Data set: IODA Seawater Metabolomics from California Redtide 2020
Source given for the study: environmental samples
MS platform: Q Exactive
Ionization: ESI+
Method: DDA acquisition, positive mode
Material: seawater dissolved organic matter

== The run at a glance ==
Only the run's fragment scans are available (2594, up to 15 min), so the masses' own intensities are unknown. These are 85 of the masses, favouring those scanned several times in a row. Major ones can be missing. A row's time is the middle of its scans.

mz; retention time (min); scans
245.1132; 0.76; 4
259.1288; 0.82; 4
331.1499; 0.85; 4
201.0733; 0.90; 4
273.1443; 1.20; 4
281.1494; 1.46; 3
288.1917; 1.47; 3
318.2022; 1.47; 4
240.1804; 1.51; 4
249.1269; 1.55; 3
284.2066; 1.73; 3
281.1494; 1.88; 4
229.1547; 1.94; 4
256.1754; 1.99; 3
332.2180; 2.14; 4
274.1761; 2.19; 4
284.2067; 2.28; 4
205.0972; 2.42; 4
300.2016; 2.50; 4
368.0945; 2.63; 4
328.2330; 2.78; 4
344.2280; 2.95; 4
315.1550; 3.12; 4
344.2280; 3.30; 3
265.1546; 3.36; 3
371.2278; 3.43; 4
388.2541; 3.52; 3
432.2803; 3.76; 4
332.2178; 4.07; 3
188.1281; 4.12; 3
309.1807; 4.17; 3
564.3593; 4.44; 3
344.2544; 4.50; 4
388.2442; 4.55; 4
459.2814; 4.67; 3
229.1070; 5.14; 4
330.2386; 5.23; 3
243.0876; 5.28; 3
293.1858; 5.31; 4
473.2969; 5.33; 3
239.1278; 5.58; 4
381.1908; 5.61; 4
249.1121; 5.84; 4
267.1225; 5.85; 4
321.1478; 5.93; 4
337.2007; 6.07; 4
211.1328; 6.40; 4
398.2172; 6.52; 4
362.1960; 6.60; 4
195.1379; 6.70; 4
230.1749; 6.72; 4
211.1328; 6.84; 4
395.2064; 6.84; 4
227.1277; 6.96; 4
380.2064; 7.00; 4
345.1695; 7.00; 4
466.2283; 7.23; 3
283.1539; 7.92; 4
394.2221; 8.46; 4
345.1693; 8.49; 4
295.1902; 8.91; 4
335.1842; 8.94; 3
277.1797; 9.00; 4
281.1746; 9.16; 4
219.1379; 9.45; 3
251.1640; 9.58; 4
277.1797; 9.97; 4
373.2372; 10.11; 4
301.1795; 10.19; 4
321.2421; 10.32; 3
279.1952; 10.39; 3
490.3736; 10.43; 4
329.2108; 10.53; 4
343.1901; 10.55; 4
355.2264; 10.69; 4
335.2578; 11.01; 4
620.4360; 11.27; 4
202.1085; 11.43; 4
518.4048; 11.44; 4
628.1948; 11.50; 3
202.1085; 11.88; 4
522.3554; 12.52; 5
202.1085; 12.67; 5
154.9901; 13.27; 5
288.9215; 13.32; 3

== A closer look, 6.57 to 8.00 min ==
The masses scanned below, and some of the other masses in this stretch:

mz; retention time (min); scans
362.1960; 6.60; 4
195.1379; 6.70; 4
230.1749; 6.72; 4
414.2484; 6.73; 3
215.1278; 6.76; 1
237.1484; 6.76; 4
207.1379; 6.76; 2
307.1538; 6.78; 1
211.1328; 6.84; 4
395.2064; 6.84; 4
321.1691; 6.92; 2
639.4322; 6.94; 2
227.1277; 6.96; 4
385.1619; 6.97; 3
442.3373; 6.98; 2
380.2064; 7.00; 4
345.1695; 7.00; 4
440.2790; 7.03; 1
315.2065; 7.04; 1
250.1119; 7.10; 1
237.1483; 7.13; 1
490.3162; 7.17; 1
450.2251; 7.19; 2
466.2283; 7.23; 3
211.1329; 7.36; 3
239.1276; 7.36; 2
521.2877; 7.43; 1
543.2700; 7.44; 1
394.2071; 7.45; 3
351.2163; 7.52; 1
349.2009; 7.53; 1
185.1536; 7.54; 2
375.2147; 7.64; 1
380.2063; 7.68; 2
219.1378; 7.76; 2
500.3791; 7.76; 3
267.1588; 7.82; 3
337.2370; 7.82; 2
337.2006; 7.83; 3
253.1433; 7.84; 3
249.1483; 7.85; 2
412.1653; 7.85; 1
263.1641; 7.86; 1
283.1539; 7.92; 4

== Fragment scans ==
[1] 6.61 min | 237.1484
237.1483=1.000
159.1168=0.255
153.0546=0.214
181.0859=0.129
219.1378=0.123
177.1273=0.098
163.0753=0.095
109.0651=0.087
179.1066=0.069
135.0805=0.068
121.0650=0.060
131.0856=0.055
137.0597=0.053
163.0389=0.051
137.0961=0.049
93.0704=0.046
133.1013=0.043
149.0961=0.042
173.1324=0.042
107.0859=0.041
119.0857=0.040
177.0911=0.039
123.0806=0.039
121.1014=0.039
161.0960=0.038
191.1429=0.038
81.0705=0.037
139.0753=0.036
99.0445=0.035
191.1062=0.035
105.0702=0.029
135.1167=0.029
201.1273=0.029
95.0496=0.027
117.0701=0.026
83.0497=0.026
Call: Likely formula C14H20O3 ([M+H]+, ion C14H21O3+). Confidence 0.88.
Annotated peaks:
81.0705 C6H9+ (loss of C8H12O3)
83.0497 C5H7O+ (loss of C9H14O2)
93.0704 C7H9+ (loss of C7H12O3)
95.0496 C6H7O+ (loss of C8H14O2)
99.0445 C5H7O2+ (loss of C9H14O)
105.0702 C8H9+ (loss of C6H12O3)
107.0859 C8H11+ (loss of C6H10O3)
109.0651 C7H9O+ (loss of C7H12O2)
117.0701 C9H9+ (loss of C5H12O3)
119.0857 C9H11+ (loss of C5H10O3)
121.0650 C8H9O+ (loss of C6H12O2)
135.1167 C10H15+ (loss of C4H6O3)
137.0597 C8H9O2+ (loss of C6H12O)
137.0961 C9H13O+ (loss of C5H8O2)
139.0753 C8H11O2+ (loss of C6H10O)
149.0961 C10H13O+ (loss of C4H8O2)
153.0546 C8H9O3+ (loss of C6H12)
159.1168 C12H15+ (loss of C2H6O3)
161.0960 C11H13O+ (loss of C3H8O2)
163.0753 C10H11O2+ (loss of C4H10O)
173.1324 C13H17+ (loss of CH2O2 + H2O)
177.0911 C11H13O2+ (loss of C3H8O)
177.1273 C12H17O+ (loss of C2H4O2)
179.1066 C11H15O2+ (loss of C3H6O)
181.0859 C10H13O3+ (loss of C4H8)
191.1062 C12H15O2+ (loss of C2H6O)
191.1429 C13H19O+ (loss of CH2O2)
201.1273 C14H17O+ (loss of 2 H2O)
219.1378 C14H19O2+ (loss of H2O)
237.1483 C14H21O3+ precursor

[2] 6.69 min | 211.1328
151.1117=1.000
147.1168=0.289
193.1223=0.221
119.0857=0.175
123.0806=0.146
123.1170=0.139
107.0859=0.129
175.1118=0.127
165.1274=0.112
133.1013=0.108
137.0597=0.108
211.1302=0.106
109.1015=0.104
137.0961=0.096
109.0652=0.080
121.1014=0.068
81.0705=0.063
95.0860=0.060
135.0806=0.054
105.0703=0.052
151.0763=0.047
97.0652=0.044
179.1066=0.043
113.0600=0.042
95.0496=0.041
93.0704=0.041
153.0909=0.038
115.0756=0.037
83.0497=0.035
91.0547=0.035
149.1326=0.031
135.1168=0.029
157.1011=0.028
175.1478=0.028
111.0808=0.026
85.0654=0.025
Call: Likely formula C12H18O3 ([M+H]+, ion C12H19O3+). Confidence 0.86.
Annotated peaks:
81.0705 C6H9+ (loss of C6H10O3)
93.0704 C7H9+ (loss of C5H10O3)
95.0496 C6H7O+ (loss of C6H12O2)
95.0860 C7H11+ (loss of C5H8O3)
97.0652 C6H9O+ (loss of C6H10O2)
105.0703 C8H9+ (loss of C4H10O3)
107.0859 C8H11+ (loss of C4H8O3)
109.0652 C7H9O+ (loss of C5H10O2)
109.1015 C8H13+ (loss of C4H6O3)
113.0600 C6H9O2+ (loss of C6H10O)
119.0857 C9H11+ (loss of C3H8O3)
123.1170 C9H15+ (loss of C3H4O3)
137.0597 C8H9O2+ (loss of C4H10O)
137.0961 C9H13O+ (loss of C3H6O2)
147.1168 C11H15+ (loss of CH2O2 + H2O)
151.0763 C9H11O2+ (loss of C3H8O)
151.1117 C10H15O+ (loss of C2H4O2)
165.1274 C11H17O+ (loss of CH2O2)
175.1118 C12H15O+ (loss of 2 H2O)
179.1066 C11H15O2+ (loss of CH4O)
193.1223 C12H17O2+ (loss of H2O)

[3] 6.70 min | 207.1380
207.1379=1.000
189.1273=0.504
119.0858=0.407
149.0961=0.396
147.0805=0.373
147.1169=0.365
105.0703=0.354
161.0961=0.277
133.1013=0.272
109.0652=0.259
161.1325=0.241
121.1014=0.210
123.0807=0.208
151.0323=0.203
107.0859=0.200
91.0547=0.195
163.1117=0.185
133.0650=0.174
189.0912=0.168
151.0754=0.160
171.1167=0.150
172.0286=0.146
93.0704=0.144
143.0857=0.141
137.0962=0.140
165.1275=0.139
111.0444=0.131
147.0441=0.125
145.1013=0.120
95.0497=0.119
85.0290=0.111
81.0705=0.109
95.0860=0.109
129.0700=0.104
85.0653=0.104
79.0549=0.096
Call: Composition C13H19O2+; not identified further. Confidence 1.00.
Annotated peaks:
79.0549 C6H7+ (loss of C7H12O2)
81.0705 C6H9+ (loss of C7H10O2)
85.0290 C4H5O2+ (loss of C9H14)
85.0653 C5H9O+ (loss of C8H10O)
91.0547 C7H7+ (loss of C6H12O2)
93.0704 C7H9+ (loss of C6H10O2)
95.0497 C6H7O+ (loss of C7H12O)
95.0860 C7H11+ (loss of C6H8O2)
105.0703 C8H9+ (loss of C5H10O2)
107.0859 C8H11+ (loss of C5H8O2)
109.0652 C7H9O+ (loss of C6H10O)
111.0444 C6H7O2+ (loss of C7H12)
119.0858 C9H11+ (loss of C4H8O2)
129.0700 C10H9+
133.0650 C9H9O+ (loss of C4H10O)
137.0962 C9H13O+ (loss of C4H6O)
143.0857 C11H11+
147.0805 C10H11O+ (loss of C3H8O)
147.1169 C11H15+ (loss of C2H4O2)
149.0961 C10H13O+ (loss of C3H6O)
151.0754 C9H11O2+ (loss of C4H8)
161.0961 C11H13O+ (loss of C2H6O)
161.1325 C12H17+ (loss of CH2O2)
163.1117 C11H15O+ (loss of C2H4O)
165.1275 C11H17O+ (loss of C2H2O)
171.1167 C13H15+ (loss of 2 H2O)
189.1273 C13H17O+ (loss of H2O)
207.1379 C13H19O2+ precursor

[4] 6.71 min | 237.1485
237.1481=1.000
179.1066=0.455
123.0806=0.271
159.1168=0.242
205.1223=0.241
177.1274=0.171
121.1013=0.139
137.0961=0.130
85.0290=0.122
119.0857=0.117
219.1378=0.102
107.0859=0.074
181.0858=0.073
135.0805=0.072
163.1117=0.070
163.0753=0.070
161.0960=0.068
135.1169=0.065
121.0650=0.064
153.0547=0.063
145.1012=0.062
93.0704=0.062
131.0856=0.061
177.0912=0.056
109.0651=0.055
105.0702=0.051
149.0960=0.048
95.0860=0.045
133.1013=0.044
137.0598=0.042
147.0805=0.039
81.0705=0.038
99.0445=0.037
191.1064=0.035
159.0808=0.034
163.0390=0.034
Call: Likely formula C14H20O3 ([M+H]+, ion C14H21O3+). Confidence 0.77.
Ranked candidates for C14H20O3 [M+H]+:
CC(=O)C=C(C)C12OOC(C=C1C)CC2(C)C, p=13%
CC(=O)C=C(C)C12OC1(C)C1OC1CC2(C)C, p=5%
CC(=O)C=CC12OC1(C)C1(CCC2(C)C)CO1, p=3%
other, p=79%
Annotated peaks:
81.0705 C6H9+ (loss of C8H12O3)
85.0290 C4H5O2+ (loss of C10H16O)
93.0704 C7H9+ (loss of C7H12O3)
95.0860 C7H11+ (loss of C7H10O3)
99.0445 C5H7O2+ (loss of C9H14O)
105.0702 C8H9+ (loss of C6H12O3)
107.0859 C8H11+ (loss of C6H10O3)
109.0651 C7H9O+ (loss of C7H12O2)
119.0857 C9H11+ (loss of C5H10O3)
121.0650 C8H9O+ (loss of C6H12O2)
135.1169 C10H15+ (loss of C4H6O3)
137.0598 C8H9O2+ (loss of C6H12O)
137.0961 C9H13O+ (loss of C5H8O2)
147.0805 C10H11O+ (loss of C4H10O2)
149.0960 C10H13O+ (loss of C4H8O2)
153.0547 C8H9O3+ (loss of C6H12)
159.0808 C11H11O+
159.1168 C12H15+ (loss of C2H6O3)
161.0960 C11H13O+ (loss of C3H8O2)
163.0753 C10H11O2+ (loss of C4H10O)
163.1117 C11H15O+ (loss of C3H6O2)
177.0912 C11H13O2+ (loss of C3H8O)
177.1274 C12H17O+ (loss of C2H4O2)
179.1066 C11H15O2+ (loss of C3H6O)
181.0858 C10H13O3+ (loss of C4H8)
191.1064 C12H15O2+ (loss of C2H6O)
205.1223 C13H17O2+ (loss of CH4O)
219.1378 C14H19O2+ (loss of H2O)
237.1481 C14H21O3+ precursor

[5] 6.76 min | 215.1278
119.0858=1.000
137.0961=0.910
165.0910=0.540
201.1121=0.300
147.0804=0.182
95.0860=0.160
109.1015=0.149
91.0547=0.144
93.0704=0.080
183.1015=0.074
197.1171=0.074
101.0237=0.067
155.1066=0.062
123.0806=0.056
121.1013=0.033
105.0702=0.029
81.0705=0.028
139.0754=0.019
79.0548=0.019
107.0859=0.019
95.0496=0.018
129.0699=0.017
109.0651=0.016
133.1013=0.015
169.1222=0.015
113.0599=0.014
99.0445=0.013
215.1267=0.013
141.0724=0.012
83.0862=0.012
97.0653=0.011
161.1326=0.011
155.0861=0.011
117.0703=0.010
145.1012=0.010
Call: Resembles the [M+H]+ spectrum of 10-Methoxy-10-oxodecanoic acid (COC(=O)CCCCCCCCC(=O)O, m/z 217.1434); the precursor differs by -H2. So [M+H]+ of C11H18O4. The link is tentative.
Annotated peaks:
79.0548 C6H7+ (loss of C5H12O4)
81.0705 C6H9+ (loss of C5H10O4)
83.0862 C6H11+ (loss of C5H8O4)
91.0547 C7H7+
93.0704 C7H9+ (loss of C4H10O4)
95.0496 C6H7O+ (loss of C5H12O3)
95.0860 C7H11+ (loss of C4H8O4)
97.0653 C6H9O+ (loss of C5H10O3)
105.0702 C8H9+
107.0859 C8H11+ (loss of C3H8O4)
109.1015 C8H13+ (loss of C3H6O4)
113.0599 C6H9O2+ (loss of C5H10O2)
117.0703 C9H9+
119.0858 C9H11+
129.0699 C10H9+
137.0961 C9H13O+ (loss of C2H6O3)
147.0804 C10H11O+
165.0910 C10H13O2+
169.1222 C10H17O2+ (loss of CH2O2)
183.1015 C10H15O3+ (loss of CH4O)
201.1121 C10H17O4+ (loss of CH2)
215.1267 C11H19O4+ precursor

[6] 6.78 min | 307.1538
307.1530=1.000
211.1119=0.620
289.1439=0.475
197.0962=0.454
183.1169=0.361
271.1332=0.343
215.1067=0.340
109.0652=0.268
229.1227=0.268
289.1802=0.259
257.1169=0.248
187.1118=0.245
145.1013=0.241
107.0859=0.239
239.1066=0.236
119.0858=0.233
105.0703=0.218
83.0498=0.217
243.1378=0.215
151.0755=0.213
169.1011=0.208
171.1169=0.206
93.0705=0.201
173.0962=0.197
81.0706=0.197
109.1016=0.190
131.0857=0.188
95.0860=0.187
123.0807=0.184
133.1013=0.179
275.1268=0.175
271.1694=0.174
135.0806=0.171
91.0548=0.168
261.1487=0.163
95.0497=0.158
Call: Composition C17H23O5+; not identified further. Confidence 1.00.
Annotated peaks:
81.0706 C6H9+
83.0498 C5H7O+
91.0548 C7H7+
93.0705 C7H9+
95.0497 C6H7O+
95.0860 C7H11+
105.0703 C8H9+
107.0859 C8H11+
109.0652 C7H9O+ (loss of C10H14O4)
109.1016 C8H13+ (loss of C9H10O5)
119.0858 C9H11+ (loss of C8H12O5)
151.0755 C9H11O2+ (loss of C8H12O3)
169.1011 C13H13+ (loss of C4H10O5)
171.1169 C13H15+ (loss of C4H8O5)
173.0962 C12H13O+ (loss of C5H10O4)
183.1169 C14H15+ (loss of C3H8O5)
187.1118 C13H15O+ (loss of C4H8O4)
197.0962 C14H13O+
211.1119 C15H15O+
215.1067 C14H15O2+ (loss of C3H8O3)
229.1227 C15H17O2+ (loss of C2H6O3)
239.1066 C16H15O2+
243.1378 C16H19O2+ (loss of CH2O2 + H2O)
257.1169 C16H17O3+
261.1487 C16H21O3+ (loss of CH2O2)
271.1332 C17H19O3+ (loss of 2 H2O)
289.1439 C17H21O4+ (loss of H2O)
307.1530 C17H23O5+ precursor

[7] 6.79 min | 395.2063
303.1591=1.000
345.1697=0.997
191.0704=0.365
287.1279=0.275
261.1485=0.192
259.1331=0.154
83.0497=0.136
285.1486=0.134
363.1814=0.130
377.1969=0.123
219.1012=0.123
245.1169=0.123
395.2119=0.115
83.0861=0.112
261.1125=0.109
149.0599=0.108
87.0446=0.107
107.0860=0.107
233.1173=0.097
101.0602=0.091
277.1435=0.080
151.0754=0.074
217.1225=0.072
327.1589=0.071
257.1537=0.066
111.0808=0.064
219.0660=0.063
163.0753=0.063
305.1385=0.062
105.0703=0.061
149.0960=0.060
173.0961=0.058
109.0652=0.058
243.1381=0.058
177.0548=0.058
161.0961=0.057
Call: Likely formula C21H30O7 ([M+H]+, ion C21H31O7+). Confidence 0.91.
Annotated peaks:
83.0497 C5H7O+
83.0861 C6H11+
87.0446 C4H7O2+
101.0602 C5H9O2+
105.0703 C8H9+
107.0860 C8H11+
109.0652 C7H9O+
111.0808 C7H11O+
149.0599 C9H9O2+
149.0960 C10H13O+
151.0754 C9H11O2+
161.0961 C11H13O+
163.0753 C10H11O2+
173.0961 C12H13O+
177.0548 C10H9O3+
191.0704 C11H11O3+
217.1225 C14H17O2+ (loss of C7H14O5)
219.0660 C12H11O4+ (loss of C9H20O3)
219.1012 C13H15O3+ (loss of C8H16O4)
233.1173 C14H17O3+ (loss of C7H14O4)
243.1381 C16H19O2+ (loss of C5H12O5)
245.1169 C15H17O3+ (loss of C6H14O4)
257.1537 C17H21O2+ (loss of C4H10O5)
259.1331 C16H19O3+ (loss of C5H12O4)
261.1125 C15H17O4+ (loss of C6H14O3)
261.1485 C16H21O3+ (loss of C5H10O4)
277.1435 C16H21O4+ (loss of C5H10O3)
285.1486 C18H21O3+
303.1591 C18H23O4+ (loss of C3H8O3)
305.1385 C17H21O5+ (loss of C4H10O2)
327.1589 C20H23O4+
345.1697 C20H25O5+
363.1814 C20H27O6+ (loss of CH4O)
377.1969 C21H29O6+ (loss of H2O)

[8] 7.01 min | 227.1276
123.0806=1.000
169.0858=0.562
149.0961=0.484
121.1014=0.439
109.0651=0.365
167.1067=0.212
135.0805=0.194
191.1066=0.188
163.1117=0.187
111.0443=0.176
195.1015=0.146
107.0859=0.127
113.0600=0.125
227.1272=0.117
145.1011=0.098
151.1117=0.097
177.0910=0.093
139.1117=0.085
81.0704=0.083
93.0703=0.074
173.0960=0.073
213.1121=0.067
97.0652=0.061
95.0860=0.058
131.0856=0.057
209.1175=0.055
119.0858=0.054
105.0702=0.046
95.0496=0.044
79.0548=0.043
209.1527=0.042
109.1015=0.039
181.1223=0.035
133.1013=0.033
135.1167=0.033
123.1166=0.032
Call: Composition C12H19O4+; not identified further. Confidence 1.00.
Annotated peaks:
79.0548 C6H7+ (loss of C6H12O4)
81.0704 C6H9+ (loss of C6H10O4)
93.0703 C7H9+ (loss of C5H10O4)
95.0496 C6H7O+ (loss of C6H12O3)
95.0860 C7H11+ (loss of C5H8O4)
97.0652 C6H9O+ (loss of C6H10O3)
105.0702 C8H9+ (loss of C4H10O4)
107.0859 C8H11+ (loss of C4H8O4)
109.0651 C7H9O+ (loss of C5H10O3)
111.0443 C6H7O2+ (loss of C6H12O2)
113.0600 C6H9O2+ (loss of C6H10O2)
119.0858 C9H11+ (loss of C3H8O4)
139.1117 C9H15O+ (loss of C3H4O3)
149.0961 C10H13O+ (loss of C2H6O3)
151.1117 C10H15O+ (loss of C2H4O3)
163.1117 C11H15O+ (loss of CH2O2 + H2O)
167.1067 C10H15O2+ (loss of C2H4O2)
169.0858 C9H13O3+ (loss of C3H6O)
173.0960 C12H13O+ (loss of 3 H2O)
177.0910 C11H13O2+
191.1066 C12H15O2+ (loss of 2 H2O)
195.1015 C11H15O3+ (loss of CH4O)
209.1175 C12H17O3+ (loss of H2O)
213.1121 C11H17O4+ (loss of CH2)
227.1272 C12H19O4+ precursor

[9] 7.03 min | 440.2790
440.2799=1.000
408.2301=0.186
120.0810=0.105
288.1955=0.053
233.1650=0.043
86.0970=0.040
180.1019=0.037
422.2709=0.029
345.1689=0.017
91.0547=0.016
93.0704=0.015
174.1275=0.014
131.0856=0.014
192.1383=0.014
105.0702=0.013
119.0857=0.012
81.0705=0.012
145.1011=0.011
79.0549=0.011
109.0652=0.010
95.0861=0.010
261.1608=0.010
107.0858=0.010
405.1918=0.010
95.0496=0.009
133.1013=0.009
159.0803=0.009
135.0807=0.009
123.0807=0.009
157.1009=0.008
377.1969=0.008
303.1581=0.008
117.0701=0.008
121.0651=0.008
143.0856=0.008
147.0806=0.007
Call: Level 4: C27H37NO4 | [M+H]+.
Annotated peaks:
79.0549 C6H7+
81.0705 C6H9+
86.0970 C5H12N+
91.0547 C7H7+
93.0704 C7H9+
95.0496 C6H7O+
95.0861 C7H11+
105.0702 C8H9+
107.0858 C8H11+
109.0652 C7H9O+
117.0701 C9H9+
119.0857 C9H11+
120.0810 C8H10N+
121.0651 C8H9O+
143.0856 C11H11+
157.1009 C12H13+
159.0803 C11H11O+
174.1275 C12H16N+
180.1019 C10H14NO2+
192.1383 C12H18NO+
288.1955 C18H26NO2+ (loss of C9H12O2)
408.2301 C26H32O4+•
422.2709 C27H36NO3+ (loss of H2O)
440.2799 C27H38NO4+ precursor

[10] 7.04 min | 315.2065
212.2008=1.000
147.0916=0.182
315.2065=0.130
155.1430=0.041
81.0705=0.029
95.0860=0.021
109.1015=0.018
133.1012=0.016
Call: Ion formula probably C19H27N2O2+.

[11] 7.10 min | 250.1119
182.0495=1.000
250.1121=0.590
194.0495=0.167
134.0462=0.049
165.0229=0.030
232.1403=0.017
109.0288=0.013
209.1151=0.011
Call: Composition C11H16N5S+; not identified further. Confidence 1.00.
Annotated peaks:
134.0462 C5H4N5+ (loss of C6H12S)
182.0495 C6H8N5S+ (loss of C5H8)
194.0495 C7H8N5S+ (loss of C4H8)
250.1121 C11H16N5S+ precursor

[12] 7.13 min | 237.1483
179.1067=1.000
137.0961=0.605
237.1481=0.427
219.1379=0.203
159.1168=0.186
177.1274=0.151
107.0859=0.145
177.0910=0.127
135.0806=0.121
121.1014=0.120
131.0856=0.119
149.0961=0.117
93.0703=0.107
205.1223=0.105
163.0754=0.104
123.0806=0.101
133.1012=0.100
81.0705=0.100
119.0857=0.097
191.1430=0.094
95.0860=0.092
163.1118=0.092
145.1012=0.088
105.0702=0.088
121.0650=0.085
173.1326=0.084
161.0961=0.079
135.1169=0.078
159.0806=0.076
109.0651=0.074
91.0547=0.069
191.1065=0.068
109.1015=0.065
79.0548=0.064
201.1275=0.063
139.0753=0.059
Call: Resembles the [M+H-2H2O]+ spectrum of Dihydroartemisinin (CC1CCC2C(C)C(O)OC3OC4(C)CCC1C32OO4, m/z 249.1485); the precursor differs by -C. That gives C14H21O3+. Treat the relationship as a lead only.
Annotated peaks:
79.0548 C6H7+ (loss of C8H14O3)
81.0705 C6H9+ (loss of C8H12O3)
91.0547 C7H7+ (loss of C7H14O3)
93.0703 C7H9+ (loss of C7H12O3)
95.0860 C7H11+ (loss of C7H10O3)
105.0702 C8H9+ (loss of C6H12O3)
107.0859 C8H11+ (loss of C6H10O3)
109.0651 C7H9O+ (loss of C7H12O2)
109.1015 C8H13+ (loss of C6H8O3)
119.0857 C9H11+ (loss of C5H10O3)
121.0650 C8H9O+ (loss of C6H12O2)
135.1169 C10H15+ (loss of C4H6O3)
137.0961 C9H13O+ (loss of C5H8O2)
139.0753 C8H11O2+ (loss of C6H10O)
149.0961 C10H13O+ (loss of C4H8O2)
159.1168 C12H15+ (loss of C2H6O3)
161.0961 C11H13O+ (loss of C3H8O2)
163.1118 C11H15O+ (loss of C3H6O2)
173.1326 C13H17+ (loss of CH2O2 + H2O)
177.1274 C12H17O+ (loss of C2H4O2)
179.1067 C11H15O2+ (loss of C3H6O)
191.1065 C12H15O2+ (loss of C2H6O)
191.1430 C13H19O+ (loss of CH2O2)
201.1275 C14H17O+ (loss of 2 H2O)
219.1379 C14H19O2+ (loss of H2O)
237.1481 C14H21O3+ precursor

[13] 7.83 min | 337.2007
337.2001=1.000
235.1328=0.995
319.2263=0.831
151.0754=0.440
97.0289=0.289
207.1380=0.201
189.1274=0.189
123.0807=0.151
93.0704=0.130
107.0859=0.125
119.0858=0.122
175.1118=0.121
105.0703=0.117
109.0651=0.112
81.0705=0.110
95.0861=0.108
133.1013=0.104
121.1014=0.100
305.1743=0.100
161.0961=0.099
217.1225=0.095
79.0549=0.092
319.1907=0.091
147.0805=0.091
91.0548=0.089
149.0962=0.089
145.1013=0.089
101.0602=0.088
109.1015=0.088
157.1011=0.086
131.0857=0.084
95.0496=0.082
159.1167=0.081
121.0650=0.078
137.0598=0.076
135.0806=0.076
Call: Composition C19H29O5+; not identified further. Confidence 1.00.
Annotated peaks:
79.0549 C6H7+
81.0705 C6H9+
91.0548 C7H7+
93.0704 C7H9+
95.0496 C6H7O+
95.0861 C7H11+
97.0289 C5H5O2+
101.0602 C5H9O2+
105.0703 C8H9+
107.0859 C8H11+
109.0651 C7H9O+
109.1015 C8H13+
119.0858 C9H11+
121.0650 C8H9O+
137.0598 C8H9O2+
147.0805 C10H11O+ (loss of C9H18O4)
149.0962 C10H13O+ (loss of C9H16O4)
151.0754 C9H11O2+ (loss of C10H18O3)
157.1011 C12H13+ (loss of C7H16O5)
159.1167 C12H15+ (loss of C7H14O5)
161.0961 C11H13O+ (loss of C8H16O4)
175.1118 C12H15O+ (loss of C7H14O4)
189.1274 C13H17O+ (loss of C6H12O4)
207.1380 C13H19O2+ (loss of C6H10O3)
217.1225 C14H17O2+ (loss of C5H12O3)
235.1328 C14H19O3+ (loss of C5H10O2)
305.1743 C18H25O4+ (loss of CH4O)
319.1907 C19H27O4+ (loss of H2O)
337.2001 C19H29O5+ precursor

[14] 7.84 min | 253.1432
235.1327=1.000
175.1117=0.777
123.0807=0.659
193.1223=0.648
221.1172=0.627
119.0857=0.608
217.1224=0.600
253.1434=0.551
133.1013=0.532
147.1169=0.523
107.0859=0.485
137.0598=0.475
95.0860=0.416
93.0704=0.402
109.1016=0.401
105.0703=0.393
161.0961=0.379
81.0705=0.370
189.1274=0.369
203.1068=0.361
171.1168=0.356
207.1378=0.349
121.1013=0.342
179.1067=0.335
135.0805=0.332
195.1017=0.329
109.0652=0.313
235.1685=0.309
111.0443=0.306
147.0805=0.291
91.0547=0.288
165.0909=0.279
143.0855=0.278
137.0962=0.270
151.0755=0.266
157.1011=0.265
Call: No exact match. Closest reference: artemisinin, CC1CCC2C(C)C(=O)OC3OC4(C)CCC1C32OO4 ([M+H-H2O]+ 265.1434), shifted by -12.0000 (-C). That gives C14H21O4+. The scaffold is a hypothesis.
Annotated peaks:
81.0705 C6H9+ (loss of C8H12O4)
91.0547 C7H7+ (loss of C7H14O4)
93.0704 C7H9+ (loss of C7H12O4)
95.0860 C7H11+ (loss of C7H10O4)
105.0703 C8H9+ (loss of C6H12O4)
107.0859 C8H11+ (loss of C6H10O4)
109.0652 C7H9O+ (loss of C7H12O3)
109.1016 C8H13+ (loss of C6H8O4)
119.0857 C9H11+ (loss of C5H10O4)
137.0962 C9H13O+ (loss of C5H8O3)
143.0855 C11H11+
147.0805 C10H11O+ (loss of C4H10O3)
147.1169 C11H15+ (loss of C3H6O4)
151.0755 C9H11O2+ (loss of C5H10O2)
161.0961 C11H13O+ (loss of C3H8O3)
165.0909 C10H13O2+ (loss of C4H8O2)
171.1168 C13H15+
175.1117 C12H15O+ (loss of C2H6O3)
179.1067 C11H15O2+ (loss of C3H6O2)
189.1274 C13H17O+ (loss of CH2O2 + H2O)
193.1223 C12H17O2+ (loss of C2H4O2)
195.1017 C11H15O3+ (loss of C3H6O)
207.1378 C13H19O2+ (loss of CH2O2)
217.1224 C14H17O2+ (loss of 2 H2O)
235.1327 C14H19O3+ (loss of H2O)
253.1434 C14H21O4+ precursor

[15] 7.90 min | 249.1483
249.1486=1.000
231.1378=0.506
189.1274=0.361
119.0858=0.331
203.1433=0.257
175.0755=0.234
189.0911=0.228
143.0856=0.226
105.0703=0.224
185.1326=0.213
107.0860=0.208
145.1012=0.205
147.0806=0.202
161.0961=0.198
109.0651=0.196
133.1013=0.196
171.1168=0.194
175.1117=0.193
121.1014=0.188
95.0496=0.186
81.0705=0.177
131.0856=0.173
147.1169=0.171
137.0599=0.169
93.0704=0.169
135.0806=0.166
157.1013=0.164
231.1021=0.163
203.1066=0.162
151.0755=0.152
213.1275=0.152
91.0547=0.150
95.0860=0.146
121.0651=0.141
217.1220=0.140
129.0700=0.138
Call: Composition C15H21O3+; not identified further. Confidence 1.00.
Annotated peaks:
81.0705 C6H9+ (loss of C9H12O3)
91.0547 C7H7+ (loss of C8H14O3)
93.0704 C7H9+ (loss of C8H12O3)
95.0496 C6H7O+ (loss of C9H14O2)
95.0860 C7H11+ (loss of C8H10O3)
105.0703 C8H9+ (loss of C7H12O3)
107.0860 C8H11+ (loss of C7H10O3)
109.0651 C7H9O+ (loss of C8H12O2)
119.0858 C9H11+ (loss of C6H10O3)
121.0651 C8H9O+ (loss of C7H12O2)
129.0700 C10H9+ (loss of C5H12O3)
137.0599 C8H9O2+ (loss of C7H12O)
143.0856 C11H11+ (loss of C4H10O3)
147.0806 C10H11O+ (loss of C5H10O2)
147.1169 C11H15+ (loss of C4H6O3)
151.0755 C9H11O2+ (loss of C6H10O)
157.1013 C12H13+ (loss of C3H8O3)
161.0961 C11H13O+ (loss of C4H8O2)
171.1168 C13H15+ (loss of C2H6O3)
175.0755 C11H11O2+ (loss of C4H10O)
175.1117 C12H15O+ (loss of C3H6O2)
185.1326 C14H17+ (loss of CH2O2 + H2O)
189.0911 C12H13O2+ (loss of C3H8O)
189.1274 C13H17O+ (loss of C2H4O2)
203.1066 C13H15O2+ (loss of C2H6O)
203.1433 C14H19O+ (loss of CH2O2)
213.1275 C15H17O+ (loss of 2 H2O)
217.1220 C14H17O2+ (loss of CH4O)
231.1378 C15H19O2+ (loss of H2O)
249.1486 C15H21O3+ precursor

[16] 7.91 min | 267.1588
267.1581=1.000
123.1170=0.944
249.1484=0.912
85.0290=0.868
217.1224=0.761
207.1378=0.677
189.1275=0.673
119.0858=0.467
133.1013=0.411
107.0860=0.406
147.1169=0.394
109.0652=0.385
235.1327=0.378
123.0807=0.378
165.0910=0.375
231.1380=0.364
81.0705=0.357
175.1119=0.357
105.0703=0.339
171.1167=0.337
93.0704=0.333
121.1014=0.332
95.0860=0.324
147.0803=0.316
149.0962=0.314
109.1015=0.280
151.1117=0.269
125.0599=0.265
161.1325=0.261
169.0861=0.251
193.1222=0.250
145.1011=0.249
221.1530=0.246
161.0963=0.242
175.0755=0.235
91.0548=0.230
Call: Composition C15H23O4+; not identified further. Confidence 1.00.
Annotated peaks:
81.0705 C6H9+ (loss of C9H14O4)
85.0290 C4H5O2+ (loss of C11H18O2)
91.0548 C7H7+ (loss of C8H16O4)
93.0704 C7H9+ (loss of C8H14O4)
95.0860 C7H11+ (loss of C8H12O4)
105.0703 C8H9+ (loss of C7H14O4)
107.0860 C8H11+ (loss of C7H12O4)
109.0652 C7H9O+ (loss of C8H14O3)
109.1015 C8H13+ (loss of C7H10O4)
119.0858 C9H11+ (loss of C6H12O4)
123.1170 C9H15+ (loss of C6H8O4)
125.0599 C7H9O2+ (loss of C8H14O2)
147.0803 C10H11O+ (loss of C5H12O3)
147.1169 C11H15+ (loss of C4H8O4)
149.0962 C10H13O+ (loss of C5H10O3)
151.1117 C10H15O+ (loss of C5H8O3)
161.0963 C11H13O+ (loss of C4H10O3)
161.1325 C12H17+ (loss of C3H6O4)
165.0910 C10H13O2+ (loss of C5H10O2)
169.0861 C9H13O3+ (loss of C6H10O)
171.1167 C13H15+
175.1119 C12H15O+ (loss of C3H8O3)
189.1275 C13H17O+ (loss of C2H6O3)
193.1222 C12H17O2+ (loss of C3H6O2)
207.1378 C13H19O2+ (loss of C2H4O2)
217.1224 C14H17O2+
221.1530 C14H21O2+ (loss of CH2O2)
231.1380 C15H19O2+ (loss of 2 H2O)
235.1327 C14H19O3+ (loss of CH4O)
249.1484 C15H21O3+ (loss of H2O)
267.1581 C15H23O4+ precursor

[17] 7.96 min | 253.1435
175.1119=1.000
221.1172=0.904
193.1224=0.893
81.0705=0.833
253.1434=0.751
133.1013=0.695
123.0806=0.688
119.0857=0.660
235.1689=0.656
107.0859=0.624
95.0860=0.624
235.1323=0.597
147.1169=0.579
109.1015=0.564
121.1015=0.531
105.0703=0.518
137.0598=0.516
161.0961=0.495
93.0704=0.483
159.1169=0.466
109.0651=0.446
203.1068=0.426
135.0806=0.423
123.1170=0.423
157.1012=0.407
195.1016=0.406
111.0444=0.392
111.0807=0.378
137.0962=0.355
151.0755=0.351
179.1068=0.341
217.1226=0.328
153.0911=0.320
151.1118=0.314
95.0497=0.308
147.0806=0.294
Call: Composition C14H21O4+; not identified further. Confidence 1.00.
Annotated peaks:
81.0705 C6H9+ (loss of C8H12O4)
93.0704 C7H9+ (loss of C7H12O4)
95.0497 C6H7O+ (loss of C8H14O3)
95.0860 C7H11+ (loss of C7H10O4)
105.0703 C8H9+ (loss of C6H12O4)
107.0859 C8H11+ (loss of C6H10O4)
109.0651 C7H9O+ (loss of C7H12O3)
109.1015 C8H13+ (loss of C6H8O4)
111.0444 C6H7O2+ (loss of C8H14O2)
111.0807 C7H11O+ (loss of C7H10O3)
119.0857 C9H11+ (loss of C5H10O4)
123.1170 C9H15+ (loss of C5H6O4)
137.0598 C8H9O2+ (loss of C6H12O2)
137.0962 C9H13O+ (loss of C5H8O3)
147.0806 C10H11O+ (loss of C4H10O3)
147.1169 C11H15+ (loss of C3H6O4)
151.0755 C9H11O2+ (loss of C5H10O2)
151.1118 C10H15O+ (loss of C4H6O3)
153.0911 C9H13O2+ (loss of C5H8O2)
157.1012 C12H13+
159.1169 C12H15+ (loss of C2H6O4)
161.0961 C11H13O+ (loss of C3H8O3)
175.1119 C12H15O+ (loss of C2H6O3)
179.1068 C11H15O2+ (loss of C3H6O2)
193.1224 C12H17O2+ (loss of C2H4O2)
195.1016 C11H15O3+ (loss of C3H6O)
203.1068 C13H15O2+
217.1226 C14H17O2+ (loss of 2 H2O)
221.1172 C13H17O3+ (loss of CH4O)
235.1323 C14H19O3+ (loss of H2O)
253.1434 C14H21O4+ precursor

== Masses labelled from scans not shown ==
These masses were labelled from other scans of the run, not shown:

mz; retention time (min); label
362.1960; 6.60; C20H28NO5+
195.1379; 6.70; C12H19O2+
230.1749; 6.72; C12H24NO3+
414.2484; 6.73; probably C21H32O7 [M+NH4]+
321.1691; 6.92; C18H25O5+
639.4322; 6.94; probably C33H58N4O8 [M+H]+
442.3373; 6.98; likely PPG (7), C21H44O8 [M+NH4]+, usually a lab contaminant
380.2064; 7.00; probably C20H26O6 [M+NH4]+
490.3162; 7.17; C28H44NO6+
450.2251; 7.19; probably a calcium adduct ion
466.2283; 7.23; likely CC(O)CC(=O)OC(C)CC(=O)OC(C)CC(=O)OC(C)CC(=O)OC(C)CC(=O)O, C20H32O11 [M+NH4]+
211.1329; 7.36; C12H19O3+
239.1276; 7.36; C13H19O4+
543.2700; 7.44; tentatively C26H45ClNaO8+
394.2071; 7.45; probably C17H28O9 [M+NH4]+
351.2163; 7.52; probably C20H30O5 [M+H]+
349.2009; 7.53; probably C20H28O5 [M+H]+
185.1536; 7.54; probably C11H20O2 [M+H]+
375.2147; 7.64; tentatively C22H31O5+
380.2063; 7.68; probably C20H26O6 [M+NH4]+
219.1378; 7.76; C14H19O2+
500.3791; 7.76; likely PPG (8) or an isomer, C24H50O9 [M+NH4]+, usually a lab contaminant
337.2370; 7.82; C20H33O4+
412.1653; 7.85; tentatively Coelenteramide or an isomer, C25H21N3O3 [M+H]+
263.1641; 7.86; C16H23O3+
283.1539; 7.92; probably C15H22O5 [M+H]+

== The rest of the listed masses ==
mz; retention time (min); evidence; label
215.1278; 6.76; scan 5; probably C11H18O4 [M+H]+
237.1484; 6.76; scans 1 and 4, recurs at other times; probably C14H20O3 [M+H]+ (perhaps background, or a peak's tail)
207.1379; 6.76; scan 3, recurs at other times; C13H19O2+ (perhaps background, or a peak's tail)
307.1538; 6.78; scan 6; C17H23O5+
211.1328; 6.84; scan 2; probably C12H18O3 [M+H]+
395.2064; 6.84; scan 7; probably C21H30O7 [M+H]+
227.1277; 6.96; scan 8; C12H19O4+
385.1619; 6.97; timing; probably [M+Na]+ of the molecule that gives 380.2064 (C20H26O6)
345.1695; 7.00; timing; probably [M+H-H2O]+ of the molecule that gives 380.2064 (C20H26O6)
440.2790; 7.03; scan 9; probably C27H37NO4 [M+H]+
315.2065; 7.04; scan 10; tentatively C19H27N2O2+
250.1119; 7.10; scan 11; C11H16N5S+
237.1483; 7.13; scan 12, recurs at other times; C14H21O3+ (perhaps background, or a peak's tail)
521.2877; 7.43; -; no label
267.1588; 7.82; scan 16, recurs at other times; C15H23O4+ (perhaps background, or a peak's tail)
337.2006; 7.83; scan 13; C19H29O5+
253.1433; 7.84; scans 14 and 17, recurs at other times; C14H21O4+ (perhaps background, or a peak's tail)
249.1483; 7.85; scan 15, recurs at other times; C15H21O3+ (perhaps background, or a peak's tail)

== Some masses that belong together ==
- At 7.00 min, 3 masses probably come from one molecule, C20H26O6: 380.2064 [M+NH4]+, 385.1619 [M+Na]+ and 345.1695 [M+H-H2O]+.